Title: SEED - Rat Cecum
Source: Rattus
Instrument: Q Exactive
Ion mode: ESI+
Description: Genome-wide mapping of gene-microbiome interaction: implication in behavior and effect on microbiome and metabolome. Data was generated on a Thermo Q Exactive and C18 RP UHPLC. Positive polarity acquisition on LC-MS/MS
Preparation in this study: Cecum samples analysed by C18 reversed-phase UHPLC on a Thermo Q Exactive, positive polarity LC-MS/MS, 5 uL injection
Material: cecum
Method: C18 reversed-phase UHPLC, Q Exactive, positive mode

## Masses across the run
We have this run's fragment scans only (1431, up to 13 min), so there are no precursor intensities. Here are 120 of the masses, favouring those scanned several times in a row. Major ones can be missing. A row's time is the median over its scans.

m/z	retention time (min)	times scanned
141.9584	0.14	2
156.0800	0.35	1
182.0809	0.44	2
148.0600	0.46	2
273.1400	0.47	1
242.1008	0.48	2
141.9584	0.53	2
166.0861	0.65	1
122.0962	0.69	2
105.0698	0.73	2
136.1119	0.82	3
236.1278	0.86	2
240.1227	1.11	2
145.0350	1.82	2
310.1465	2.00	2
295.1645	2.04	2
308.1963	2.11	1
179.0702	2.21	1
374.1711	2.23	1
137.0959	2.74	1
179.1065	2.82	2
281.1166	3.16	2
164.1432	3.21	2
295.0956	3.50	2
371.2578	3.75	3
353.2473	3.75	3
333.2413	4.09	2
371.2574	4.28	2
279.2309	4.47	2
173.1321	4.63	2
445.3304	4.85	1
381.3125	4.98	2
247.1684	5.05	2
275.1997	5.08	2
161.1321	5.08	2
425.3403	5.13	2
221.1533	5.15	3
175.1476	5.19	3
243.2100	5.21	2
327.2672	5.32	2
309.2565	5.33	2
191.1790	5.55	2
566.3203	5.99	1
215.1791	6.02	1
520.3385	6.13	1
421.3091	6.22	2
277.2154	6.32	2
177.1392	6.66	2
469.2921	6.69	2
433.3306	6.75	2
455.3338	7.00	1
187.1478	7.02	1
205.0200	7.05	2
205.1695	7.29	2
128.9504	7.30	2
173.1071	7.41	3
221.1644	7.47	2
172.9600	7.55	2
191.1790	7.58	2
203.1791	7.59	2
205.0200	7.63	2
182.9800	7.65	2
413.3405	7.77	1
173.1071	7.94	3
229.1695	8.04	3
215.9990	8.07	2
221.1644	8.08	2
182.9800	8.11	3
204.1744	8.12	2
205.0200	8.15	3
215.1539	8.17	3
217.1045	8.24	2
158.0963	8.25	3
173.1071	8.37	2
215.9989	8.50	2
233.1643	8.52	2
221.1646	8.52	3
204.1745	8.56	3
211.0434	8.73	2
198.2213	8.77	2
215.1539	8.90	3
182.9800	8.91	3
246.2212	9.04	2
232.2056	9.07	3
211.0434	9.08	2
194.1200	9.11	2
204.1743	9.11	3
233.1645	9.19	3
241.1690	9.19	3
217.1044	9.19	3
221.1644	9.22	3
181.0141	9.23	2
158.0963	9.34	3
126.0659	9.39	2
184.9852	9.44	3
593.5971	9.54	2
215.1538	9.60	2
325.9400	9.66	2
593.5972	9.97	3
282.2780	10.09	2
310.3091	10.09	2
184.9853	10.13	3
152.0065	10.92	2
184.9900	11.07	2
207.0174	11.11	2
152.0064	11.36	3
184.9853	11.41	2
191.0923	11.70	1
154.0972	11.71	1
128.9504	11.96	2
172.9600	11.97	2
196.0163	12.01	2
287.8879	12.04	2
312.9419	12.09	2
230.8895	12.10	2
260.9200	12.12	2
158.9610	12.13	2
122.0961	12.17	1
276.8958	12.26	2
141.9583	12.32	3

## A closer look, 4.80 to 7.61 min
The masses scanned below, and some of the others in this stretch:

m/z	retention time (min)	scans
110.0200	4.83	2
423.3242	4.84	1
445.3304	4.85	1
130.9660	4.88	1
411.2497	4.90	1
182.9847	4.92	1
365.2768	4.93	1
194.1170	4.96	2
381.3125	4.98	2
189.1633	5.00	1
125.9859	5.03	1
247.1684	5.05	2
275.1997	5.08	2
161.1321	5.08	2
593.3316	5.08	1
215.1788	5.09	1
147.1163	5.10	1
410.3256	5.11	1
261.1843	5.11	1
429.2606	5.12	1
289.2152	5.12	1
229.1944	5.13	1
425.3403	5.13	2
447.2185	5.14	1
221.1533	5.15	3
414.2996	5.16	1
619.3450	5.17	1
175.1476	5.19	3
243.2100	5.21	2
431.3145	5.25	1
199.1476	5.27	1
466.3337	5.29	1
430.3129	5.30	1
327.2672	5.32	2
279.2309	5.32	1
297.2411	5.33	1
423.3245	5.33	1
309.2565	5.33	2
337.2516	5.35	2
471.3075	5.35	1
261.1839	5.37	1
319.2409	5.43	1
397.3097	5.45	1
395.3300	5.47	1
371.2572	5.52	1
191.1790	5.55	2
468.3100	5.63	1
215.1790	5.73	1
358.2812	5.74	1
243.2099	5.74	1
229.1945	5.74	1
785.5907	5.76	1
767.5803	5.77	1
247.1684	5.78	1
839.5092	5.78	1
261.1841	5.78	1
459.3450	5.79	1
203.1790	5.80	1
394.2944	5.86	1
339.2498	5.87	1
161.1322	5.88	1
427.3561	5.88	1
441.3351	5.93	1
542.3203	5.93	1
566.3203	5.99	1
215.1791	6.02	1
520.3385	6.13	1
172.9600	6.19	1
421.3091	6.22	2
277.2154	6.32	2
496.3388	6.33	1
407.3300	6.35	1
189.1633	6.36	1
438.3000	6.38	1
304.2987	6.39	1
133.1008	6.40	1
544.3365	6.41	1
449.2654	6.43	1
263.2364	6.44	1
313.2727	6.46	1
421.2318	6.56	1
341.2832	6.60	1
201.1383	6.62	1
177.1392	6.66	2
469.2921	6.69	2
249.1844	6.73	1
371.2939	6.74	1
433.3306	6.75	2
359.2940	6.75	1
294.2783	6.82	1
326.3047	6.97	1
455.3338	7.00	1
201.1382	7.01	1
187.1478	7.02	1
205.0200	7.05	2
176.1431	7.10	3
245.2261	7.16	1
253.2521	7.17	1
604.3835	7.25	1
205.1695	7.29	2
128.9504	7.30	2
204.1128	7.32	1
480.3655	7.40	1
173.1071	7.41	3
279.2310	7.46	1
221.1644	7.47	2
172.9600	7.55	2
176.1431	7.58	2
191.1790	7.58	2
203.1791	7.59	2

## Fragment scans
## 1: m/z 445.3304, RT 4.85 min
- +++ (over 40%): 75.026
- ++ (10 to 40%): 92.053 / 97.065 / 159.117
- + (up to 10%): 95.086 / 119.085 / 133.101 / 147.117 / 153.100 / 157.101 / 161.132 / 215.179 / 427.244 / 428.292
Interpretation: The ion is C28H45O4+. This scan alone may not settle the call.

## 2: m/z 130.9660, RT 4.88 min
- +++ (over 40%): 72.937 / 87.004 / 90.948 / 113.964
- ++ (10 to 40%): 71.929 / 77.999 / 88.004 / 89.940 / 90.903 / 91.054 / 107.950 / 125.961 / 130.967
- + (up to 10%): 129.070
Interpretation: Likely inorganic or metal-containing ion. Confidence 0.80.

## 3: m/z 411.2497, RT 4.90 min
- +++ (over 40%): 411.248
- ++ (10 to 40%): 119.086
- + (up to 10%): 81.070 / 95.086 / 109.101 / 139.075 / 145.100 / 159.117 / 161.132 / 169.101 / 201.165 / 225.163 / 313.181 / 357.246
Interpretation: Best ion formula, uncertain: C24H36NaO4+. Confidence 0.72.
Assigned peaks: 411.248: C24H36NaO4+ precursor; 225.163: C17H21+; 169.101: C13H13+; 161.132: C12H17+; 159.117: C12H15+; 145.100: C11H13+; 139.075: C8H11O2+; 119.086: C9H11+; 109.101: C8H13+; 95.086: C7H11+; 81.070: C6H9+

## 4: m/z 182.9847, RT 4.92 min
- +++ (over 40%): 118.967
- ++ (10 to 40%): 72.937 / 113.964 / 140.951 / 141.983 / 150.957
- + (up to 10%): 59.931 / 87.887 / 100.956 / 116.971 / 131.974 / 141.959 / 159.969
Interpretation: Likely inorganic or metal-containing ion. Confidence 0.80.

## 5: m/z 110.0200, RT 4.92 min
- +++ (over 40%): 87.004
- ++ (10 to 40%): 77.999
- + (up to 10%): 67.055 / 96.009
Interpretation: Likely inorganic or metal-containing ion. This scan alone may not settle the call. Confidence 0.90.

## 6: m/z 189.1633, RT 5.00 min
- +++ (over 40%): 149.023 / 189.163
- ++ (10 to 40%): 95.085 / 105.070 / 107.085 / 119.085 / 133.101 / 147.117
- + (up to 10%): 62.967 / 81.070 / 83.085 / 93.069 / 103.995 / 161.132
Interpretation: The ion is C14H21+. Confidence 1.00.
Assigned peaks: 189.163: C14H21+ precursor; 161.132: C12H17+; 147.117: C11H15+; 133.101: C10H13+; 119.085: C9H11+; 107.085: C8H11+; 105.070: C8H9+; 95.085: C7H11+; 93.069: C7H9+; 83.085: C6H11+; 81.070: C6H9+
Ranked candidates for C14H22O [M+H-H2O]+: C=C(C)C1CCC2(C)CCC(O)C=C2C1 7%; CC1(O)CCC2C=CCC3C(C21)C3(C)C (in silico) 3%; CC1=CC2(C=CC(C)O2)C(C(C)C)CC1 3%; other 87%

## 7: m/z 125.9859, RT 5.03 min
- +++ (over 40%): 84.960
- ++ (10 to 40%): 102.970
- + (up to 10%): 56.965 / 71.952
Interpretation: Reads as calcium adduct ion (CaC3H4NO2+). Confidence 0.65.

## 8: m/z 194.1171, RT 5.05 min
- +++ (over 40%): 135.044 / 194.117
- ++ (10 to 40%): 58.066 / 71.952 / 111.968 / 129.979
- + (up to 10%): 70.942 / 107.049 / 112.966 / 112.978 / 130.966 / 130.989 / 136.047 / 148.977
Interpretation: C11H16NO2+; most likely C11H16NO2 as [M]+. No structure assigned.

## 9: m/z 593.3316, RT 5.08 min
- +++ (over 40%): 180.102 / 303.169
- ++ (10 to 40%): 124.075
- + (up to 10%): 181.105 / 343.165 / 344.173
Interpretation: [M+H]+ of C33H44N4O6, probably Urobilinogen, CCC1=C(C)C(Cc2[nH]c(Cc3[nH]c(CC4NC(=O)C(C)=C4CC)c(C)c3CCC(=O)O)c(CCC(=O)O)c2C)NC1=O. Confidence 0.70. Class: Tetrapyrroles and derivatives.
Assigned peaks: 343.165: C19H23N2O4+; 303.169: C17H23N2O3+; 180.102: C10H14NO2+; 124.075: C7H10NO+
Ranked candidates for C33H44N4O6 [M+H]+: Urobilinogen, CCC1=C(C)C(Cc2[nH]c(Cc3[nH]c(CC4NC(=O)C(C)=C4CC)c(C)c3CCC(=O)O)c(CCC(=O)O)c2C)NC1=O 70%; CCC1=C(C)C(Cc2[nH]c(Cc3[nH]c(CC4NC(=O)C(CC)=C4C)c(C)c3CCC(=O)O)c(CCC(=O)O)c2C)NC1=O 6%; other 24%

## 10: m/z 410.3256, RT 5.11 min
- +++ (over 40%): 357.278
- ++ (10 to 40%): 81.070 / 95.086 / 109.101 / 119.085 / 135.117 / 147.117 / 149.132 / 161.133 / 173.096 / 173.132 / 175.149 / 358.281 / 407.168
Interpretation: Likely Hyodeoxycholic acid, CC(CCC(=O)O)C1CCC2C3CC(O)C4CC(O)CCC4(C)C3CCC12C or a close isomer (C24H40O4, [M+NH4]+). Confidence 0.77. Class: Steroids and steroid derivatives.
Assigned peaks: 357.278: C24H37O2+; 175.149: C13H19+; 173.132: C13H17+; 173.096: C12H13O+; 161.133: C12H17+; 149.132: C11H17+; 147.117: C11H15+; 135.117: C10H15+; 119.085: C9H11+; 109.101: C8H13+; 95.086: C7H11+; 81.070: C6H9+
Ranked candidates for C24H40O4 [M+NH4]+: Hyodeoxycholic acid, CC(CCC(=O)O)C1CCC2C3CC(O)C4CC(O)CCC4(C)C3CCC12C 7%; 11beta,12beta-Dihydroxy-5beta-cholan-24-oic Acid, CC(CCC(=O)O)C1CCC2C3CCC4CCCCC4(C)C3C(O)C(O)C12C 7%; CC(CCC(=O)O)C1CCC2C3CCC4CC(O)CCC4(C)C3C(O)CC12C 6%; 1beta,3alpha-Dihydroxy-5beta-cholan-24-oic Acid, CC(CCC(=O)O)C1CCC2C3CCC4CC(O)CC(O)C4(C)C3CCC12C 4%; CC1C(O)C2C3CCC(CCCC(=O)O)C3(C)CCC2C2(C)CCC(O)CC12 3%; other 73%

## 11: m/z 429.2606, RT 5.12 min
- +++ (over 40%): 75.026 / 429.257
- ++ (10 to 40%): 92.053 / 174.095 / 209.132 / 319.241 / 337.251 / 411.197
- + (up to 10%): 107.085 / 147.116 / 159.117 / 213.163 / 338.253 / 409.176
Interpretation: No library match. Formula: undetermined. Small ions: 159.117 C12H15+, 147.116 C11H15+, 107.085 C8H11+.

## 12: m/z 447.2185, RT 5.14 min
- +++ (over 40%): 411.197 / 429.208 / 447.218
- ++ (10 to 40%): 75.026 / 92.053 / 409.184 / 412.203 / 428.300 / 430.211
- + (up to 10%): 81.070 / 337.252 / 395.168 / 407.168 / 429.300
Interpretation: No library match. Tentative formulas, best first: C25H35O5S+ 0.36. Losses from the precursor: H2O to 429.208, 2 H2O to 411.197. Small ions: 81.070 C6H9+.

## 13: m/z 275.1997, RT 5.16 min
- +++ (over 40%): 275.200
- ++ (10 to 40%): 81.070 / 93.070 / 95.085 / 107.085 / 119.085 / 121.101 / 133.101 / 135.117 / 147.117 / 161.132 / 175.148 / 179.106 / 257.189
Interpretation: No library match. Formula: undetermined. Losses from the precursor: H2O to 257.189. Small ions: 161.132 C12H17+, 147.117 C11H15+, 135.117 C10H15+, 133.101 C10H13+, 121.101 C9H13+, 119.085 C9H11+, 107.085 C8H11+, 95.085 C7H11+, 93.070 C7H9+, 81.070 C6H9+.

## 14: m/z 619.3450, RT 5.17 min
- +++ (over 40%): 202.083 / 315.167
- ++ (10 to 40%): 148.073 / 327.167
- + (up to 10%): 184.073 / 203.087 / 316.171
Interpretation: [M+Na]+ of C33H48N4O6, probably Stercobilinogen, CCC1C(=O)NC(Cc2[nH]c(Cc3[nH]c(CC4NC(=O)C(C)C4CC)c(C)c3CCC(=O)O)c(CCC(=O)O)c2C)C1C. Confidence 0.77.
Assigned peaks: 202.083: C10H13NNaO2+; 148.073: C7H11NNaO+
Ranked candidates for C33H48N4O6 [M+Na]+: Stercobilinogen, CCC1C(=O)NC(Cc2[nH]c(Cc3[nH]c(CC4NC(=O)C(C)C4CC)c(C)c3CCC(=O)O)c(CCC(=O)O)c2C)C1C 77%; other 23%

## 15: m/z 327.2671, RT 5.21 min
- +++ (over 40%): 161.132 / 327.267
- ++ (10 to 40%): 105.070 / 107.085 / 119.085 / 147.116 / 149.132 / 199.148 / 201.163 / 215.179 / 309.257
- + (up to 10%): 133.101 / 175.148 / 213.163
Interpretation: The ion is C23H35O+. Confidence 1.00.
Assigned peaks: 327.267: C23H35O+ precursor; 309.257: C23H33+; 215.179: C16H23+; 213.163: C16H21+; 201.163: C15H21+; 199.148: C15H19+; 175.148: C13H19+; 161.132: C12H17+; 149.132: C11H17+; 147.116: C11H15+; 133.101: C10H13+; 119.085: C9H11+; 107.085: C8H11+; 105.070: C8H9+
Ranked candidates for C23H34O [M+H]+: C=C1C=CCC23CCC4C(CCC5CC(O)CCC54C)C2CCC13 7%; C#CC(C)C1CCC2C3CC=C4CC(O)CCC4(C)C3CCC12C 6%; CC1CC(O)CC2CCC3=C4CCC5CCCCC5C4=CCC3C12 3%; other 84%

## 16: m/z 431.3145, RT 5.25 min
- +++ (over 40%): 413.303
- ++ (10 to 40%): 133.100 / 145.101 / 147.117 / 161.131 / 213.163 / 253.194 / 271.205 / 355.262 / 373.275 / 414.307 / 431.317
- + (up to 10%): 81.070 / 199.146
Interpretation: The ion is C27H43O4+. Confidence 1.00. Class: Steroids and steroid derivatives.
Assigned peaks: 431.317: C27H43O4+ precursor; 413.303: C27H41O3+; 373.275: C24H37O3+; 355.262: C24H35O2+; 271.205: C19H27O+; 253.194: C19H25+; 213.163: C16H21+; 161.131: C12H17+; 147.117: C11H15+; 145.101: C11H13+; 133.100: C10H13+; 81.070: C6H9+

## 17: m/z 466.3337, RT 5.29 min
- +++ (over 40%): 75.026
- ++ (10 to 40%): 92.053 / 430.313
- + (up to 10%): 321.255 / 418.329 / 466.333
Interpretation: [M+H]+ of C27H47NO3S; a weak lead is CSCCNC(=O)CCC(C)C1CCC2C3C(O)CC4CC(O)CCC4(C)C3CCC12C or something close to it. Confidence 0.52.
Assigned peaks: 466.333: C27H48NO3S+ precursor; 430.313: C27H44NOS+; 92.053: C3H10NS+; 75.026: C3H7S+
Ranked candidates for C27H47NO3S [M+H]+: CSCCNC(=O)CCC(C)C1CCC2C3C(O)CC4CC(O)CCC4(C)C3CCC12C 20%; CSCCNC(=O)CCC(C)C1CCC2C3CCC4CC(O)CCC4(C)C3CC(O)C12C 8%; CSCCNC(=O)CCC(C)C1CCC2C3CC(O)C4CC(O)CCC4(C)C3CCC12C (in silico) 5%; other 67%

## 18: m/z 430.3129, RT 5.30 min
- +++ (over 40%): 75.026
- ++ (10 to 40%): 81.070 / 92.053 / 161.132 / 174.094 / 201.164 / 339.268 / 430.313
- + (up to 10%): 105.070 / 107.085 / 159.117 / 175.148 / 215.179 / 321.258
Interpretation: Appears at about the same time as scan 17, and together they fit one molecule, C27H47NO3S, as [M+H]+ there and [M+H-2H2O]+ here. The ion is then C27H44NOS+.
Assigned peaks: 430.313: C27H44NOS+ precursor; 339.268: C24H35O+; 321.258: C24H33+; 215.179: C16H23+; 201.164: C15H21+; 175.148: C13H19+; 174.094: C8H16NOS+; 161.132: C12H17+; 159.117: C12H15+; 107.085: C8H11+; 105.070: C8H9+; 92.053: C3H10NS+; 81.070: C6H9+; 75.026: C3H7S+
Ranked candidates for C27H47NO3S [M+H-2H2O]+: CSCCNC(=O)CCC(C)C1CCC2C3C(O)CC4CC(O)CCC4(C)C3CCC12C 24%; CSCCNC(=O)CCC(C)C1CCC2C3CC(O)C4CC(O)CCC4(C)C3CCC12C (in silico) 11%; CSCCNC(=O)CCC(C)C1CCC2C3CCC4CC(O)CCC4(C)C3CC(O)C12C 4%; other 61%

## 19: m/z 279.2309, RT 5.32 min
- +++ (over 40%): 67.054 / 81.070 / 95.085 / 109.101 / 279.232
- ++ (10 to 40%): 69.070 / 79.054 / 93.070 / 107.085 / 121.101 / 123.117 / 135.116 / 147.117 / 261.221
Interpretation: The ion is C18H31O2+. Confidence 1.00.
Assigned peaks: 279.232: C18H31O2+ precursor; 261.221: C18H29O+; 147.117: C11H15+; 135.116: C10H15+; 123.117: C9H15+; 121.101: C9H13+; 109.101: C8H13+; 107.085: C8H11+; 95.085: C7H11+; 93.070: C7H9+; 81.070: C6H9+; 79.054: C6H7+; 69.070: C5H9+; 67.054: C5H7+

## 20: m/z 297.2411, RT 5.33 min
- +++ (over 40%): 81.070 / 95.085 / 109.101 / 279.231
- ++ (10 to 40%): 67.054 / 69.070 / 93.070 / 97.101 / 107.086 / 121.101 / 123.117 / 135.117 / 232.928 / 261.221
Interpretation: The ion is C18H33O3+. Confidence 1.00.
Assigned peaks: 279.231: C18H31O2+; 261.221: C18H29O+; 135.117: C10H15+; 123.117: C9H15+; 121.101: C9H13+; 109.101: C8H13+; 107.086: C8H11+; 97.101: C7H13+; 95.085: C7H11+; 93.070: C7H9+; 81.070: C6H9+; 69.070: C5H9+; 67.054: C5H7+

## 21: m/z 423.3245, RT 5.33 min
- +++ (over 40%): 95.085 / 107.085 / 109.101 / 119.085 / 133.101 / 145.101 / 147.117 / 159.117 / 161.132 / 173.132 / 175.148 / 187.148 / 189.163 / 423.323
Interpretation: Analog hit: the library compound | CC(=CCCC(C)C1CCC2(C)C3=CCC4C(C)(C)C(=O)CCC4(C)C3CCC12C)C(=O)O | [M+H-H2O]+ | delta -14.0157 | -CH2. Ion formula C29H43O2+. The link is tentative.
Assigned peaks: 423.323: C29H43O2+ precursor; 189.163: C14H21+; 187.148: C14H19+; 175.148: C13H19+; 173.132: C13H17+; 161.132: C12H17+; 159.117: C12H15+; 147.117: C11H15+; 145.101: C11H13+; 133.101: C10H13+; 119.085: C9H11+; 109.101: C8H13+; 107.085: C8H11+; 95.085: C7H11+

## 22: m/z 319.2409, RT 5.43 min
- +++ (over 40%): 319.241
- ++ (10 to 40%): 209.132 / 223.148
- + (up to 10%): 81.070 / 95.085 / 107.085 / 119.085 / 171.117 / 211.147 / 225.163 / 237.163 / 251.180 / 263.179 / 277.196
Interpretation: The ion is C24H31+. Confidence 0.90.
Assigned peaks: 319.241: C24H31+ precursor; 277.196: C21H25+; 263.179: C20H23+; 251.180: C19H23+; 237.163: C18H21+; 225.163: C17H21+; 223.148: C17H19+; 211.147: C16H19+; 209.132: C16H17+; 171.117: C13H15+; 119.085: C9H11+; 107.085: C8H11+; 95.085: C7H11+; 81.070: C6H9+

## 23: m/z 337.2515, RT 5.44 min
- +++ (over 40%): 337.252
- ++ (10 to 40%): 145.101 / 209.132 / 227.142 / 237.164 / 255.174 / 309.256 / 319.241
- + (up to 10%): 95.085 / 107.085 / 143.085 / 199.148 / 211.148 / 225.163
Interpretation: The ion is C24H33O+. Confidence 0.90.
Assigned peaks: 337.252: C24H33O+ precursor; 319.241: C24H31+; 309.256: C23H33+; 255.174: C18H23O+; 237.164: C18H21+; 227.142: C16H19O+; 225.163: C17H21+; 211.148: C16H19+; 209.132: C16H17+; 199.148: C15H19+; 145.101: C11H13+; 143.085: C11H11+; 107.085: C8H11+; 95.085: C7H11+

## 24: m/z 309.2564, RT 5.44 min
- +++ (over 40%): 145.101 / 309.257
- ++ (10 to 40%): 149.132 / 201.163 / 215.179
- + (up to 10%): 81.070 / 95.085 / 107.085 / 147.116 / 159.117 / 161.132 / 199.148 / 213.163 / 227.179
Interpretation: The ion is C23H33+. Possibly formed in the source. Confidence 0.96.
Assigned peaks: 309.257: C23H33+ precursor; 227.179: C17H23+; 215.179: C16H23+; 213.163: C16H21+; 201.163: C15H21+; 199.148: C15H19+; 161.132: C12H17+; 159.117: C12H15+; 149.132: C11H17+; 147.116: C11H15+; 145.101: C11H13+; 107.085: C8H11+; 95.085: C7H11+; 81.070: C6H9+

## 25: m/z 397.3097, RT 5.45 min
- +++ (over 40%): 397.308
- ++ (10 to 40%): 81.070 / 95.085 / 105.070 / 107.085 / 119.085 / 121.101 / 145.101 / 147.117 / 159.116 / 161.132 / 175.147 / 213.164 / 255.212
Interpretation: The ion is C27H41O2+. Confidence 1.00.
Assigned peaks: 397.308: C27H41O2+ precursor; 213.164: C16H21+; 175.147: C13H19+; 161.132: C12H17+; 159.116: C12H15+; 147.117: C11H15+; 145.101: C11H13+; 121.101: C9H13+; 119.085: C9H11+; 107.085: C8H11+; 105.070: C8H9+; 95.085: C7H11+; 81.070: C6H9+
Ranked candidates: 3beta,7alpha-Dihydroxy-5-cholestenoate, CC(CCCC(C)C1CCC2C3C(O)C=C4CC(O)CCC4(C)C3CCC12C)C(=O)O as [M+H-2H2O]+ 22%; CC(CCCC(C)C1CCC2C3C=CC4=CC(O)CCC4(C)C3CCC12C)C(=O)O as [M+H-H2O]+ 4%; 3beta,4beta-dihydroxycholest-5-en-26-oate, CC(CCCC(C)C1CCC2C3CC=C4C(O)C(O)CCC4(C)C3CCC12C)C(=O)O as [M+H-2H2O]+ 4%; other 70%

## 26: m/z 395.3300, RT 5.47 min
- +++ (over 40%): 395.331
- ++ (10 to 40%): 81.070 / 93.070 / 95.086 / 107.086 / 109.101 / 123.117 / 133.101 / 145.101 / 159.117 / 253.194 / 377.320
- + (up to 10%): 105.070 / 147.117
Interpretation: The ion is C28H43O+. Confidence 1.00.
Assigned peaks: 395.331: C28H43O+ precursor; 377.320: C28H41+; 253.194: C19H25+; 159.117: C12H15+; 147.117: C11H15+; 145.101: C11H13+; 133.101: C10H13+; 123.117: C9H15+; 109.101: C8H13+; 107.086: C8H11+; 105.070: C8H9+; 95.086: C7H11+; 93.070: C7H9+; 81.070: C6H9+

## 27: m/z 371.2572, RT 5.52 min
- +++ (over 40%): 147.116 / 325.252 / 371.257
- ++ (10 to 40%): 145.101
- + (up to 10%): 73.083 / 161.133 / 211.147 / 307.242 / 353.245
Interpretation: The ion is C24H35O3+. Confidence 1.00.
Assigned peaks: 371.257: C24H35O3+ precursor; 325.252: C23H33O+; 307.242: C23H31+; 211.147: C16H19+; 147.116: C11H15+; 145.101: C11H13+

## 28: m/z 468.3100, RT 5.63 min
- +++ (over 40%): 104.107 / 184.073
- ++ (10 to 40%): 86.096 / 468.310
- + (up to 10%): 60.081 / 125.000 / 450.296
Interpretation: The ion is C22H47NO7P+. Confidence 1.00.
Assigned peaks: 468.310: C22H47NO7P+ precursor; 450.296: C22H45NO6P+; 184.073: C5H15NO4P+; 125.000: C2H6O4P+; 104.107: C5H14NO+; 86.096: C5H12N+; 60.081: C3H10N+

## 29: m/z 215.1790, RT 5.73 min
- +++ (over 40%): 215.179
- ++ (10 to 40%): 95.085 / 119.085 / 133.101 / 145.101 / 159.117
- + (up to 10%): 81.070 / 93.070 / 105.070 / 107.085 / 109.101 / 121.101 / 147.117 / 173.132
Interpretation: The ion is C16H23+. Confidence 1.00.
Assigned peaks: 215.179: C16H23+ precursor; 173.132: C13H17+; 159.117: C12H15+; 147.117: C11H15+; 145.101: C11H13+; 133.101: C10H13+; 121.101: C9H13+; 119.085: C9H11+; 109.101: C8H13+; 107.085: C8H11+; 105.070: C8H9+; 95.085: C7H11+; 93.070: C7H9+; 81.070: C6H9+

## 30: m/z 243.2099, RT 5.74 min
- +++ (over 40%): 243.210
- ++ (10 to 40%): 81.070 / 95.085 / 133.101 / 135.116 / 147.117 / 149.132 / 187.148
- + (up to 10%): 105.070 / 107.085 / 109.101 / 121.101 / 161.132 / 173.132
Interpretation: The ion is C18H27+. Confidence 1.00.
Assigned peaks: 243.210: C18H27+ precursor; 187.148: C14H19+; 173.132: C13H17+; 161.132: C12H17+; 149.132: C11H17+; 147.117: C11H15+; 135.116: C10H15+; 133.101: C10H13+; 121.101: C9H13+; 109.101: C8H13+; 107.085: C8H11+; 105.070: C8H9+; 95.085: C7H11+; 81.070: C6H9+

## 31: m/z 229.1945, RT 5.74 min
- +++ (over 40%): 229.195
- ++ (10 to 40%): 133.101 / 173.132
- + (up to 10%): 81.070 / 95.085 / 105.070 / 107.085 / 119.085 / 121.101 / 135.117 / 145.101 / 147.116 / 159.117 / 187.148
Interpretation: The ion is C17H25+. Confidence 0.99.
Assigned peaks: 229.195: C17H25+ precursor; 187.148: C14H19+; 173.132: C13H17+; 159.117: C12H15+; 147.116: C11H15+; 145.101: C11H13+; 135.117: C10H15+; 133.101: C10H13+; 121.101: C9H13+; 119.085: C9H11+; 107.085: C8H11+; 105.070: C8H9+; 95.085: C7H11+; 81.070: C6H9+

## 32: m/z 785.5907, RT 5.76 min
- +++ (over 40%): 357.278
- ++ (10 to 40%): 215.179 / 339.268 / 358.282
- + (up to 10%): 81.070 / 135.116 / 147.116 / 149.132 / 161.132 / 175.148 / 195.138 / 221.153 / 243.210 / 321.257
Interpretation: The ion is C48H81O8+. Confidence 1.00.
Assigned peaks: 357.278: C24H37O2+; 339.268: C24H35O+; 321.257: C24H33+; 243.210: C18H27+; 221.153: C14H21O2+; 215.179: C16H23+; 195.138: C12H19O2+; 175.148: C13H19+; 161.132: C12H17+; 149.132: C11H17+; 147.116: C11H15+; 135.116: C10H15+; 81.070: C6H9+

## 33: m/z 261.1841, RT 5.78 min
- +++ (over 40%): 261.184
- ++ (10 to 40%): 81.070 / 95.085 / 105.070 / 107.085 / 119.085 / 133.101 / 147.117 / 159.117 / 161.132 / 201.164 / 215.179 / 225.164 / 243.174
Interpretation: The ion is C17H25O2+. Possibly formed in the source. Confidence 1.00.
Assigned peaks: 261.184: C17H25O2+ precursor; 243.174: C17H23O+; 225.164: C17H21+; 215.179: C16H23+; 201.164: C15H21+; 161.132: C12H17+; 159.117: C12H15+; 147.117: C11H15+; 133.101: C10H13+; 119.085: C9H11+; 107.085: C8H11+; 105.070: C8H9+; 95.085: C7H11+; 81.070: C6H9+

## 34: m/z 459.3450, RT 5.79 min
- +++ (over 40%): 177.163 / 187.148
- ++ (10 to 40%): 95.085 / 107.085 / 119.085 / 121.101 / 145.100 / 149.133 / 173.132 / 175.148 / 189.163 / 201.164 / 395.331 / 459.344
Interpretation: C29H47O4+; most likely C29H46O4 as [M+H]+. No structure assigned. Confidence 0.96.
Assigned peaks: 459.344: C29H47O4+ precursor; 395.331: C28H43O+; 201.164: C15H21+; 189.163: C14H21+; 187.148: C14H19+; 177.163: C13H21+; 175.148: C13H19+; 173.132: C13H17+; 149.133: C11H17+; 145.100: C11H13+; 121.101: C9H13+; 119.085: C9H11+; 107.085: C8H11+; 95.085: C7H11+

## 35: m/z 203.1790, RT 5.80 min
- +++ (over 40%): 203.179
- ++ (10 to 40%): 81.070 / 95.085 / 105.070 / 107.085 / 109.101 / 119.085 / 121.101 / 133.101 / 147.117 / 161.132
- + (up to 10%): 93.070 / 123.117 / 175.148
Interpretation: The ion is C15H23+. Confidence 1.00.
Assigned peaks: 203.179: C15H23+ precursor; 175.148: C13H19+; 161.132: C12H17+; 147.117: C11H15+; 133.101: C10H13+; 123.117: C9H15+; 121.101: C9H13+; 119.085: C9H11+; 109.101: C8H13+; 107.085: C8H11+; 105.070: C8H9+; 95.085: C7H11+; 93.070: C7H9+; 81.070: C6H9+

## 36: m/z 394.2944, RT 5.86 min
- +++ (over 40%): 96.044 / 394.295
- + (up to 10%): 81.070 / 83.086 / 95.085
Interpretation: Best ion formula, uncertain: C23H40NO4+. This ion alone may not settle the call. Confidence 0.89.
Assigned peaks: 394.295: C23H40NO4+ precursor; 96.044: C5H6NO+; 95.085: C7H11+

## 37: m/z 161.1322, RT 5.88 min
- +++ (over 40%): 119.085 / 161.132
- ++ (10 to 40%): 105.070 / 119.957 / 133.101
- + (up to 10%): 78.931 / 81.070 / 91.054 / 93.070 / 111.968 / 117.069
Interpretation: The ion is C12H17+. Confidence 1.00.
Assigned peaks: 161.132: C12H17+ precursor; 133.101: C10H13+; 119.085: C9H11+; 117.069: C9H9+; 105.070: C8H9+; 93.070: C7H9+; 91.054: C7H7+; 81.070: C6H9+

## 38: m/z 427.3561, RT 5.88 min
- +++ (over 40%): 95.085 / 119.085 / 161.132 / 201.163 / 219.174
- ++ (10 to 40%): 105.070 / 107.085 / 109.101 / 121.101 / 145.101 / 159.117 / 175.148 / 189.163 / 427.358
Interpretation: The ion is C29H47O2+. Confidence 1.00.
Assigned peaks: 427.358: C29H47O2+ precursor; 219.174: C15H23O+; 201.163: C15H21+; 189.163: C14H21+; 175.148: C13H19+; 161.132: C12H17+; 159.117: C12H15+; 145.101: C11H13+; 121.101: C9H13+; 119.085: C9H11+; 109.101: C8H13+; 107.085: C8H11+; 105.070: C8H9+; 95.085: C7H11+

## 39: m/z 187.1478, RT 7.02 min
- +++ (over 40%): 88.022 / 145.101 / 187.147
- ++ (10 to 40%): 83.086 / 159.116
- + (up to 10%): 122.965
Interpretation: The ion is C14H19+. Confidence 1.00.
Assigned peaks: 187.147: C14H19+ precursor; 159.116: C12H15+; 145.101: C11H13+; 83.086: C6H11+

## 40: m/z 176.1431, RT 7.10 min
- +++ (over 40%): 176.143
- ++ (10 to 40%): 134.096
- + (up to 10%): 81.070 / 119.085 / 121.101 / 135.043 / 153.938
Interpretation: The ion is C12H18N+. Confidence 0.99.
Assigned peaks: 176.143: C12H18N+ precursor; 134.096: C9H12N+; 121.101: C9H13+; 119.085: C9H11+; 81.070: C6H9+

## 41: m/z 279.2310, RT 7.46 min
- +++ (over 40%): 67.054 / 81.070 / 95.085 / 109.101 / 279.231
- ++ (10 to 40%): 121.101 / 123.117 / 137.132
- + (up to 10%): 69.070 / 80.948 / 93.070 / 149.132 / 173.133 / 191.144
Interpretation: The ion is C18H31O2+. Confidence 1.00. Class: Fatty Acyls.
Assigned peaks: 279.231: C18H31O2+ precursor; 149.132: C11H17+; 137.132: C10H17+; 123.117: C9H15+; 121.101: C9H13+; 109.101: C8H13+; 95.085: C7H11+; 81.070: C6H9+; 69.070: C5H9+; 67.054: C5H7+

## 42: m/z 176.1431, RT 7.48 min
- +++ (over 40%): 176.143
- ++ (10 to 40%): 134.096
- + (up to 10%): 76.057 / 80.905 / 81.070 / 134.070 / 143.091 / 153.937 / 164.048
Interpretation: The ion is C12H18N+. Confidence 0.98.
Assigned peaks: 176.143: C12H18N+ precursor; 134.096: C9H12N+; 81.070: C6H9+

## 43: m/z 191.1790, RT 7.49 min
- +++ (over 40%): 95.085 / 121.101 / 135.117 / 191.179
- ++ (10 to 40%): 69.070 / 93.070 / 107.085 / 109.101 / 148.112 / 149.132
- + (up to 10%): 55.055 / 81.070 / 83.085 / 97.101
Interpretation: The ion is C14H23+. Confidence 1.00.
Assigned peaks: 191.179: C14H23+ precursor; 149.132: C11H17+; 135.117: C10H15+; 121.101: C9H13+; 109.101: C8H13+; 107.085: C8H11+; 97.101: C7H13+; 95.085: C7H11+; 93.070: C7H9+; 83.085: C6H11+; 81.070: C6H9+; 69.070: C5H9+; 55.055: C4H7+

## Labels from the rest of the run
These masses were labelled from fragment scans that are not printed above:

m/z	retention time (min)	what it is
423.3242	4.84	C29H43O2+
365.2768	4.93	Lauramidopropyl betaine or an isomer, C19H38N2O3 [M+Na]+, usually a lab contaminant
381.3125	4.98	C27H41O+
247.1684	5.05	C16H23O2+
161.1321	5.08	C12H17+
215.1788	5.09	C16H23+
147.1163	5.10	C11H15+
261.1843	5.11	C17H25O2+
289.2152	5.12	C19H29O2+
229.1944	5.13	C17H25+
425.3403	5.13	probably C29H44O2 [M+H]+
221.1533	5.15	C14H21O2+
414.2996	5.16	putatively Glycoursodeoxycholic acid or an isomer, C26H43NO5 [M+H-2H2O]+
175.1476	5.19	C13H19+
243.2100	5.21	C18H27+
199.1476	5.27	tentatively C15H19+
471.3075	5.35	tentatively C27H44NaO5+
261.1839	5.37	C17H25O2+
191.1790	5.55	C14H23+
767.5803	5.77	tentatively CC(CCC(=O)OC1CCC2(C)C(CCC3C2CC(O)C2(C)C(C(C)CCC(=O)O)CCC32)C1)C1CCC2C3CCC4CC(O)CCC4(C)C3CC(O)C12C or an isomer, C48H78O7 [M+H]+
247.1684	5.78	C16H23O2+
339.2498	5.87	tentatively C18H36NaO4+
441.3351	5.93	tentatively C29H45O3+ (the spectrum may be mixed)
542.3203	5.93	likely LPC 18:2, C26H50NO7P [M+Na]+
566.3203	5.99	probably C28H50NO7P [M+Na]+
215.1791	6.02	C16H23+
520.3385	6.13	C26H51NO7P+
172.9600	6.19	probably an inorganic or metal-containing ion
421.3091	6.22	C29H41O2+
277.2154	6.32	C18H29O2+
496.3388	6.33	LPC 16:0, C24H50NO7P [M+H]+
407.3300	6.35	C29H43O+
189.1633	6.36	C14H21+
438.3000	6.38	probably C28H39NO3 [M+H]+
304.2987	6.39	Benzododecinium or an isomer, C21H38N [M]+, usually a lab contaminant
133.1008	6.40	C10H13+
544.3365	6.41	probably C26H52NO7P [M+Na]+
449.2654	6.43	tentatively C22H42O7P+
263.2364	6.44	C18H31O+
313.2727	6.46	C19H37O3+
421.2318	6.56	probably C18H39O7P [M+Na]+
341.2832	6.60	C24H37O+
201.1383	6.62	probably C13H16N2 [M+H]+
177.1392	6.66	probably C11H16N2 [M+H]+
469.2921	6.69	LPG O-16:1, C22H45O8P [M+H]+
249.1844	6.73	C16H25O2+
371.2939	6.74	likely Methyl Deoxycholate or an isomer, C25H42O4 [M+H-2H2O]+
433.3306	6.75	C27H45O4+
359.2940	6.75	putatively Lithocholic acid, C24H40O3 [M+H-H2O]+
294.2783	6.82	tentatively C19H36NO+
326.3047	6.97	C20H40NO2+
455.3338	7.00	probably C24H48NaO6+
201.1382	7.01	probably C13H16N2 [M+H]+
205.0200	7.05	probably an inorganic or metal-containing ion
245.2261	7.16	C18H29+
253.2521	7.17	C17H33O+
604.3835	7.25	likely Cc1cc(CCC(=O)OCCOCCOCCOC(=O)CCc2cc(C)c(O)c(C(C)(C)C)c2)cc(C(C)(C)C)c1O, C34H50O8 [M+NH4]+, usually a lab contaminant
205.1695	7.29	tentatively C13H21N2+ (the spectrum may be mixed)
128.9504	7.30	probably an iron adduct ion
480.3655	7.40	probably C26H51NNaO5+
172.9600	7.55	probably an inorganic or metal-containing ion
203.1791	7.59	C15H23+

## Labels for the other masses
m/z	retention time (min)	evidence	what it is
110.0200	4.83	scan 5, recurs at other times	probably an inorganic or metal-containing ion (perhaps background, or a peak's tail)
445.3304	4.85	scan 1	probably C28H45O4+
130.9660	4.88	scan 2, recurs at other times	probably an inorganic or metal-containing ion (perhaps background, or a peak's tail)
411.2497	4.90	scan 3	tentatively C24H36NaO4+
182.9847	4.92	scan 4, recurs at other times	probably an inorganic or metal-containing ion (perhaps background, or a peak's tail)
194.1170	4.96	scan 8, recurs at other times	probably C11H16NO2 [M]+ (perhaps background, or a peak's tail)
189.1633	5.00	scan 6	C14H21+
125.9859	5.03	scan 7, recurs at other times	probably a calcium adduct ion (perhaps background, or a peak's tail)
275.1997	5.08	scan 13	unknown
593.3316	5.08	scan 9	likely Urobilinogen, C33H44N4O6 [M+H]+
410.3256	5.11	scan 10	likely Hyodeoxycholic acid or an isomer, C24H40O4 [M+NH4]+
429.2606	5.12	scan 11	unknown
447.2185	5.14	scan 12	unknown
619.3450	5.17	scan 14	likely Stercobilinogen, C33H48N4O6 [M+Na]+
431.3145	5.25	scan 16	C27H43O4+
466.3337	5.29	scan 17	tentatively CSCCNC(=O)CCC(C)C1CCC2C3C(O)CC4CC(O)CCC4(C)C3CCC12C or an isomer, C27H47NO3S [M+H]+
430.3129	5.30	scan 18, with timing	probably [M+H-2H2O]+ of the molecule that gives 466.3337 (C27H47NO3S)
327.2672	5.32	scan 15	C23H35O+
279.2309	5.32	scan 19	C18H31O2+
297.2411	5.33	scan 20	C18H33O3+
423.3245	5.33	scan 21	C29H43O2+
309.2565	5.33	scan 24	probably C23H33+
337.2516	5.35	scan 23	C24H33O+
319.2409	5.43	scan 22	C24H31+
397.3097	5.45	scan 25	C27H41O2+
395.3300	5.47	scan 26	C28H43O+
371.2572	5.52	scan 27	C24H35O3+
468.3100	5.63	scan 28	C22H47NO7P+
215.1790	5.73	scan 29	C16H23+
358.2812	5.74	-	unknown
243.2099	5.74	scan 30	C18H27+
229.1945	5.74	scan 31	C17H25+
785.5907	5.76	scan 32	C48H81O8+
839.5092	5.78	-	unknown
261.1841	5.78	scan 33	C17H25O2+
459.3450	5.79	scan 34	probably C29H46O4 [M+H]+
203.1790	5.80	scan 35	C15H23+
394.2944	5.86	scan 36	tentatively C23H40NO4+
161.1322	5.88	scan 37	C12H17+
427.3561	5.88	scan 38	C29H47O2+
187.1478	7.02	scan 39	C14H19+
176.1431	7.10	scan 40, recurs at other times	C12H18N+ (perhaps background, or a peak's tail)
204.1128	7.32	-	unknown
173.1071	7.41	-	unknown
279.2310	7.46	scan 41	C18H31O2+
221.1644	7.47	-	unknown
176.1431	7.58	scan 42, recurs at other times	C12H18N+ (perhaps background, or a peak's tail)
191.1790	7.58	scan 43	C14H23+

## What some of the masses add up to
- At 5.29 min, 2 masses probably come from one molecule, tentatively CSCCNC(=O)CCC(C)C1CCC2C3C(O)CC4CC(O)CCC4(C)C3CCC12C or an isomer (C27H47NO3S): 466.3337 [M+H]+ and 430.3129 [M+H-2H2O]+.